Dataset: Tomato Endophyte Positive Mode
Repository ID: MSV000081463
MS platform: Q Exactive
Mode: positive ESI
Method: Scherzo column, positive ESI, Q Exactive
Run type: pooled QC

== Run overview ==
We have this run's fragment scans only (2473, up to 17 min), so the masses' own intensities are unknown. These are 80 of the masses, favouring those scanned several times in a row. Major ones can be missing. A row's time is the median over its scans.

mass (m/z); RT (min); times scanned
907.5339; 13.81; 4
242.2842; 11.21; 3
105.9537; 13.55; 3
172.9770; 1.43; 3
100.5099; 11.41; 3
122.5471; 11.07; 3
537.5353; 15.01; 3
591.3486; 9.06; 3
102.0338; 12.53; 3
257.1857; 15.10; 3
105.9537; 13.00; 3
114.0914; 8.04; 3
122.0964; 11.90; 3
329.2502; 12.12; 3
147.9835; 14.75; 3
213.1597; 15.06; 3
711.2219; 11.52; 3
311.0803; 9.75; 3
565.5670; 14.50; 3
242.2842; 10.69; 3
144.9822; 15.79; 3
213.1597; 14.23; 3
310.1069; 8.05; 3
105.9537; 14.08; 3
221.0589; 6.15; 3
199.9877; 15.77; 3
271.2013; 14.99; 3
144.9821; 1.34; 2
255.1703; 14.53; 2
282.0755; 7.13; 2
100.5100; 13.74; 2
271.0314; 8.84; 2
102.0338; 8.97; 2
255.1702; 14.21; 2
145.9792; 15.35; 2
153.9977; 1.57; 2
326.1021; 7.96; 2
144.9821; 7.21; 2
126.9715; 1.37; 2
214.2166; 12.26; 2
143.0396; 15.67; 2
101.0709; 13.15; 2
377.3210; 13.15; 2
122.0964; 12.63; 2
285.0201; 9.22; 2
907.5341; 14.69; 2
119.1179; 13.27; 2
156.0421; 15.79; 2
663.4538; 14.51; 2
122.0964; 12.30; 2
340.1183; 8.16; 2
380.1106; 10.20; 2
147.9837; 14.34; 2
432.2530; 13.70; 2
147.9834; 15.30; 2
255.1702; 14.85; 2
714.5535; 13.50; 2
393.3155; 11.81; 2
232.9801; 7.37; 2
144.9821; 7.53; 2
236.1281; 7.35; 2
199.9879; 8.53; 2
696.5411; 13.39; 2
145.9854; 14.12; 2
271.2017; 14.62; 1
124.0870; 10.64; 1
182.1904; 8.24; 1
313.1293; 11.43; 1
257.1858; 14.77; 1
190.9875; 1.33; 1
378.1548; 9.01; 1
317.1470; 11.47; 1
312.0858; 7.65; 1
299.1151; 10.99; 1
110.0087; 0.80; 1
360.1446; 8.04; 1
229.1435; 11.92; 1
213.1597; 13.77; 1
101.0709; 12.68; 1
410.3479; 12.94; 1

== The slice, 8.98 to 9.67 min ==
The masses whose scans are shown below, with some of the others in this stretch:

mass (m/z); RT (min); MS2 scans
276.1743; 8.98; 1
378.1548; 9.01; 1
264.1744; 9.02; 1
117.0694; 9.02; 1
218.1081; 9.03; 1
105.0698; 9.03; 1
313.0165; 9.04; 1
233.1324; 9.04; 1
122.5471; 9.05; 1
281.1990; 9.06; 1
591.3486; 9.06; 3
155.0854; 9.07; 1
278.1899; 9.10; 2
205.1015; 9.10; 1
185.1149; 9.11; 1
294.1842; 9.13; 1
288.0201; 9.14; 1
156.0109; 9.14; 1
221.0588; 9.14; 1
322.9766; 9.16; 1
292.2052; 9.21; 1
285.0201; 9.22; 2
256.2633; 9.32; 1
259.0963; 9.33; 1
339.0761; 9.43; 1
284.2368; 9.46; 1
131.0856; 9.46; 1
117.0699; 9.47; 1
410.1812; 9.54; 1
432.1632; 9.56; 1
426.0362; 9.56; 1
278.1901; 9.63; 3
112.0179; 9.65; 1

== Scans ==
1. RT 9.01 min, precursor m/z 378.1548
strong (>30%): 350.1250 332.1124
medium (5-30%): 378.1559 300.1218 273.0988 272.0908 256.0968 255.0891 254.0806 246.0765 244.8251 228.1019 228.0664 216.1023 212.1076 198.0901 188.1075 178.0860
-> Mass differences fit C2H6O to 332.1124, C6H10O5 to 216.1023. No formula scored well. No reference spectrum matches.

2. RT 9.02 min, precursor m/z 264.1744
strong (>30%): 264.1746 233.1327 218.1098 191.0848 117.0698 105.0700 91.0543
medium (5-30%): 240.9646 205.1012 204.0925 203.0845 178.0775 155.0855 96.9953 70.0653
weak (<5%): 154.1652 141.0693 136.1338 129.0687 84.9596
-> [M+H]+ of C19H21N, probably Nortriptyline, CNCCC=C1c2ccccc2CCc2ccccc21. Confidence 0.75. Class: Dibenzocycloheptenes.
Chance of each structure for C19H21N [M+H]+:
- Nortriptyline, CNCCC=C1c2ccccc2CCc2ccccc21 (0.75)
- none of these (0.25)
Peak formulas, by exact mass:
- 264.1746 = precursor
- 233.1327 = C18H17+ (CH5N lost)
- 218.1098 = C17H14+•
- 205.1012 = C16H13+ (C3H9N lost)
- 191.0848 = C15H11+ (C4H11N lost)
- 155.0855 = C12H11+
- 141.0693 = C11H9+
- 117.0698 = C9H9+
- 105.0700 = C8H9+
- 91.0543 = C7H7+ benzyl/tropylium
- 70.0653 = C4H8N+

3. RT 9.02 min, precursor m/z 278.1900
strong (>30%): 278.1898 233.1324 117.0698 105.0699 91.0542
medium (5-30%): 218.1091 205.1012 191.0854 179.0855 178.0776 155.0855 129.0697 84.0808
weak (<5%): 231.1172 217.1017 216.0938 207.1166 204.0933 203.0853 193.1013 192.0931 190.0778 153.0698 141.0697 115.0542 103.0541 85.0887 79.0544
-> Neutral formula C20H23N ([M+H]+); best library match Amitriptyline, SMILES CN(C)CCC=C1c2ccccc2CCc2ccccc21. (Benzenoids > Dibenzocycloheptenes).
Peak formulas, by exact mass:
- 278.1898 = precursor
- 233.1324 = C18H17+ (C2H7N lost)
- 218.1091 = C17H14+•
- 207.1166 = C16H15+ (C4H9N lost)
- 205.1012 = C16H13+ (C4H11N lost)
- 193.1013 = C15H13+ (C5H11N lost)
- 191.0854 = C15H11+ (C5H13N lost)
- 179.0855 = C14H11+ (C6H13N lost)
- 178.0776 = C14H10+•
- 155.0855 = C12H11+
- 141.0697 = C11H9+
- 129.0697 = C10H9+
- 117.0698 = C9H9+
- 115.0542 = C9H7+
- 105.0699 = C8H9+
- 103.0541 = C8H7+
- 91.0542 = C7H7+ benzyl/tropylium
- 84.0808 = C5H10N+

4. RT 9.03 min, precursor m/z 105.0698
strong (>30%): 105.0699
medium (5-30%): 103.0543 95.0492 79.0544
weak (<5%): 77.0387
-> The ion is C8H9+.

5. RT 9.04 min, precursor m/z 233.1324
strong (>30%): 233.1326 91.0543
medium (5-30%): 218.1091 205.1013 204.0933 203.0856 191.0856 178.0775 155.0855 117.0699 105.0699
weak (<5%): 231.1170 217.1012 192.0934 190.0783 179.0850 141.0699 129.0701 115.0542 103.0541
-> The ion is C18H17+. Confidence 1.00.
Peak formulas, by exact mass:
- 233.1326 = precursor
- 218.1091 = C17H14+•
- 217.1012 = C17H13+ (CH4 lost)
- 205.1013 = C16H13+ (C2H4 lost)
- 204.0933 = C16H12+•
- 203.0856 = C16H11+ (C2H6 lost)
- 191.0856 = C15H11+ (C3H6 lost)
- 178.0775 = C14H10+•
- 155.0855 = C12H11+ (C6H6 lost)
- 141.0699 = C11H9+ (C7H8 lost)
- 129.0701 = C10H9+
- 117.0699 = C9H9+
- 115.0542 = C9H7+
- 105.0699 = C8H9+
- 91.0543 = C7H7+

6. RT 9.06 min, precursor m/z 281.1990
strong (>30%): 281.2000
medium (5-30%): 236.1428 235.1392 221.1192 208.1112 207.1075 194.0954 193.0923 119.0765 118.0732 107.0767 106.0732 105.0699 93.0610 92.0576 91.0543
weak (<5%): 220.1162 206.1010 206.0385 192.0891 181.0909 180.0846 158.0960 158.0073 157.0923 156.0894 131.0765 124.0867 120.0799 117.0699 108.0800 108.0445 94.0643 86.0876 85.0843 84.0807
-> No formula scored well. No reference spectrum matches.

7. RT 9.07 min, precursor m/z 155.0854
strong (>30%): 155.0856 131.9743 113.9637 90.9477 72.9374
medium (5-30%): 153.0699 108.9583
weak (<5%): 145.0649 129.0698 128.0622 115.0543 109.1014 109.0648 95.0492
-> Ion formula probably C12H11+. May be an in-source fragment. Some main peaks are unassigned, so the spectrum may be mixed.

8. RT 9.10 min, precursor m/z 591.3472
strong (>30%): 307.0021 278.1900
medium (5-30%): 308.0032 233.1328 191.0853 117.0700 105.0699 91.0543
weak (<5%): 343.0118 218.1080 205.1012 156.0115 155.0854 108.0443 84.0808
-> Ranked ion formulas (unconfirmed): C32H51N2O6S+ 0.17. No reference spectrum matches.

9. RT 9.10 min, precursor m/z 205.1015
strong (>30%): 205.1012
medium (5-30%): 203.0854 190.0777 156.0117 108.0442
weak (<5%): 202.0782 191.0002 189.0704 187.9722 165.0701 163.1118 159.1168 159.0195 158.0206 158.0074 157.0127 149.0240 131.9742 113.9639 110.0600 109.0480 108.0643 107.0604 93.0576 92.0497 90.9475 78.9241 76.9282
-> Ion formula probably C16H13+.

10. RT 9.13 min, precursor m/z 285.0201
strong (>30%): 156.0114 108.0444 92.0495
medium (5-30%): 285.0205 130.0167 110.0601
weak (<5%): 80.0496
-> [M+H]+ of Sulfachloropyridazine (C10H9ClN4O2S); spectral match. Nc1ccc(S(=O)(=O)Nc2ccc(Cl)nn2)cc1. (Benzenoids / Benzene and substituted derivatives).
Peak formulas, by exact mass:
- 285.0205 = precursor
- 156.0114 = C6H6NO2S+
- 130.0167 = C4H5ClN3+
- 110.0601 = C6H8NO+
- 108.0444 = C6H6NO+
- 92.0495 = C6H6N+

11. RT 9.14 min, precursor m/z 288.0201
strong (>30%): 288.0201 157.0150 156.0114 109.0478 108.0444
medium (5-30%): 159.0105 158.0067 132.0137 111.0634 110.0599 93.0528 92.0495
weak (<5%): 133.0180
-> [M+H]+ of C10H10ClN3O3S, probably Cc1onc(NS(=O)(=O)c2ccc(N)cc2)c1Cl. Confidence 0.73.
Chance of each structure for C10H10ClN3O3S [M+H]+:
- Cc1onc(NS(=O)(=O)c2ccc(N)cc2)c1Cl (0.73)
- none of these (0.27)
Peak formulas, by exact mass:
- 288.0201 = precursor
- 159.0105 = C6H7O3S+
- 156.0114 = C6H6NO2S+
- 110.0599 = C6H8NO+
- 108.0444 = C6H6NO+
- 92.0495 = C6H6N+

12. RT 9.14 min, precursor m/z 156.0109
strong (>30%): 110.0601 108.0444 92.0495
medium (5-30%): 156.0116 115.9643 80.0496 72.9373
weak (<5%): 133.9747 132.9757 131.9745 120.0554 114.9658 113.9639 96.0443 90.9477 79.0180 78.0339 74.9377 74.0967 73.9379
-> [M+H-H2O]+ of C6H7NO3S, probably Sulfanilic acid, Nc1ccc(S(=O)(=O)O)cc1. Confidence 0.84.
Chance of each structure for C6H7NO3S [M+H-H2O]+:
- Sulfanilic acid, Nc1ccc(S(=O)(=O)O)cc1 (0.84)
- none of these (0.16)
Peak formulas, by exact mass:
- 156.0116 = precursor
- 108.0444 = C6H6NO+ (OS lost)
- 92.0495 = C6H6N+ (O2S lost)
- 80.0496 = C5H6N+ (CO2S lost)

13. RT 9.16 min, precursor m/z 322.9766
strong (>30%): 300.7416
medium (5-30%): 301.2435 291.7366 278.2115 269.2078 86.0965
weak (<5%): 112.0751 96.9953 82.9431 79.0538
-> Appears at about the same time as scan 10, and together they fit one molecule, C10H9ClN4O2S, as [M+H]+ there and [M+K]+ here. The ion is then C10H9ClKN4O2S+.

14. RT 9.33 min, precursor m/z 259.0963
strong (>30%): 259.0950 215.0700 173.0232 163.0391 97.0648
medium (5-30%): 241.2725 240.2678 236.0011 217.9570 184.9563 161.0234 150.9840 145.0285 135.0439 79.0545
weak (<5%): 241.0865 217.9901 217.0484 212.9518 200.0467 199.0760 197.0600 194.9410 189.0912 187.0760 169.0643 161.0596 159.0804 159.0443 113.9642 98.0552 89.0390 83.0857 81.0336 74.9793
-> Ion formula probably C15H15O4+. Confidence 0.70.
Peak formulas, by exact mass:
- 259.0950 = precursor
- 215.0700 = C13H11O3+ (C2H4O lost)
- 197.0600 = C13H9O2+ (C2H6O2 lost)
- 169.0643 = C12H9O+ (C3H6O3 lost)
- 163.0391 = C9H7O3+ (C6H8O lost)
- 161.0234 = C9H5O3+ (C6H10O lost)
- 145.0285 = C9H5O2+
- 135.0439 = C8H7O2+
- 97.0648 = C6H9O+
- 79.0545 = C6H7+

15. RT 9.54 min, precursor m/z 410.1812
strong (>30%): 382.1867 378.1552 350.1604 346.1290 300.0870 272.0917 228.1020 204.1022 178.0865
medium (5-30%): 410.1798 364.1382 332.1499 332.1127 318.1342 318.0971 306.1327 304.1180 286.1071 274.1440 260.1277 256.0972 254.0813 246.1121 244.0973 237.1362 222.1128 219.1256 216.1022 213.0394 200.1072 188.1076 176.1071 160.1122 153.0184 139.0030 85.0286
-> C20H28NO8+; most likely C20H27NO8 as [M+H]+. No structure assigned. Confidence 0.84.
Peak formulas, by exact mass:
- 410.1798 = precursor
- 382.1867 = C19H28NO7+ (CO lost)
- 378.1552 = C19H24NO7+ (CH4O lost)
- 364.1382 = C18H22NO7+ (C2H6O lost)
- 350.1604 = C18H24NO6+ (C2H4O2 lost)
- 346.1290 = C18H20NO6+
- 332.1499 = C18H22NO5+ (C2H6O3 lost)
- 332.1127 = C17H18NO6+
- 318.1342 = C17H20NO5+ (C3H8O3 lost)
- 306.1327 = C16H20NO5+
- 304.1180 = C16H18NO5+
- 274.1440 = C16H20NO3+
- 260.1277 = C15H18NO3+
- 246.1121 = C14H16NO3+
- 244.0973 = C14H14NO3+
- 237.1362 = C13H19NO3+•
- 228.1020 = C14H14NO2+
- 222.1128 = C12H16NO3+
- 219.1256 = C13H17NO2+•
- 216.1022 = C13H14NO2+
- 213.0394 = C9H9O6+
- 204.1022 = C12H14NO2+
- 200.1072 = C13H14NO+
- 188.1076 = C12H14NO+
- 178.0865 = C10H12NO2+
- 176.1071 = C11H14NO+
- 160.1122 = C11H14N+
- 153.0184 = C7H5O4+
- 85.0286 = C4H5O2+

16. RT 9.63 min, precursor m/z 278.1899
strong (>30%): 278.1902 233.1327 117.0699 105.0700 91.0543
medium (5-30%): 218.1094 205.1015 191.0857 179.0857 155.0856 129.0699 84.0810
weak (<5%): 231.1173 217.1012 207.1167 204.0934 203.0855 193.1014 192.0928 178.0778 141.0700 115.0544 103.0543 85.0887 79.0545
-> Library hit: Amitriptyline; C20H23N; [M+H]+; CN(C)CCC=C1c2ccccc2CCc2ccccc21. A positional isomer or stereoisomer could give the same spectrum. Belongs to Dibenzocycloheptenes.
Peak formulas, by exact mass:
- 278.1902 = precursor
- 233.1327 = C18H17+ (C2H7N lost)
- 218.1094 = C17H14+•
- 207.1167 = C16H15+ (C4H9N lost)
- 205.1015 = C16H13+ (C4H11N lost)
- 193.1014 = C15H13+ (C5H11N lost)
- 191.0857 = C15H11+ (C5H13N lost)
- 179.0857 = C14H11+ (C6H13N lost)
- 155.0856 = C12H11+
- 141.0700 = C11H9+
- 129.0699 = C10H9+
- 117.0699 = C9H9+
- 115.0544 = C9H7+
- 105.0700 = C8H9+
- 103.0543 = C8H7+
- 91.0543 = C7H7+ benzyl/tropylium
- 84.0810 = C5H10N+

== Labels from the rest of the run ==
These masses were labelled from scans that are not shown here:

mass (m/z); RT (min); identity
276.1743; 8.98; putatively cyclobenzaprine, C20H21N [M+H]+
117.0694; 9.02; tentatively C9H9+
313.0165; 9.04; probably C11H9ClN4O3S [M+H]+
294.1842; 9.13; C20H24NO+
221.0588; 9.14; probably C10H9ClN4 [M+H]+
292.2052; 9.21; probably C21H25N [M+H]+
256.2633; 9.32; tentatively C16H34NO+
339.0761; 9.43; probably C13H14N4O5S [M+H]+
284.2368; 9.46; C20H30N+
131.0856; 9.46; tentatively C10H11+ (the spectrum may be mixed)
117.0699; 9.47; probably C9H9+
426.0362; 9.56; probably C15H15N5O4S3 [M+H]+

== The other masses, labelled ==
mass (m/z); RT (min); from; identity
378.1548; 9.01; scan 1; unknown
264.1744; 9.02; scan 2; likely Nortriptyline, C19H21N [M+H]+
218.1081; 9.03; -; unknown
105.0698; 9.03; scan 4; probably C8H9+
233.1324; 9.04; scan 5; C18H17+
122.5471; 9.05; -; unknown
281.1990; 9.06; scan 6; unknown
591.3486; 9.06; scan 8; unknown
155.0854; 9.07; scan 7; tentatively C12H11+ (the spectrum may be mixed)
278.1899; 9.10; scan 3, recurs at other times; putatively Amitriptyline, C20H23N [M+H]+ (perhaps background, or a peak's tail)
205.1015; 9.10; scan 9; tentatively C16H13+
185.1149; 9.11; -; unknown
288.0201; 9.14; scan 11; likely Cc1onc(NS(=O)(=O)c2ccc(N)cc2)c1Cl, C10H10ClN3O3S [M+H]+, often an added standard
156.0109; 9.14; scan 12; likely Sulfanilic acid, C6H7NO3S [M+H-H2O]+, usually a lab contaminant
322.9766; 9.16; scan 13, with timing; probably [M+K]+ of the molecule that gives 285.0201 (putatively Sulfachloropyridazine), often an added standard
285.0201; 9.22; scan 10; putatively Sulfachloropyridazine, C10H9ClN4O2S [M+H]+, often an added standard
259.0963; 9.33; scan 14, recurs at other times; tentatively C15H15O4+ (perhaps background, or a peak's tail)
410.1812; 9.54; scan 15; probably C20H27NO8 [M+H]+
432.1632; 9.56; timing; probably [M+Na]+ of the molecule that gives 410.1812 (C20H27NO8)
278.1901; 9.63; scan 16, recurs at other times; putatively Amitriptyline, C20H23N [M+H]+ (perhaps background, or a peak's tail)
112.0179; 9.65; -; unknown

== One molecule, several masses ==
- At 9.22 min, 2 masses probably come from one molecule, putatively Sulfachloropyridazine (C10H9ClN4O2S), often an added standard: 285.0201 [M+H]+ and 322.9766 [M+K]+.
- At 9.54 min, 2 masses probably come from one molecule, C20H27NO8: 410.1812 [M+H]+ and 432.1632 [M+Na]+.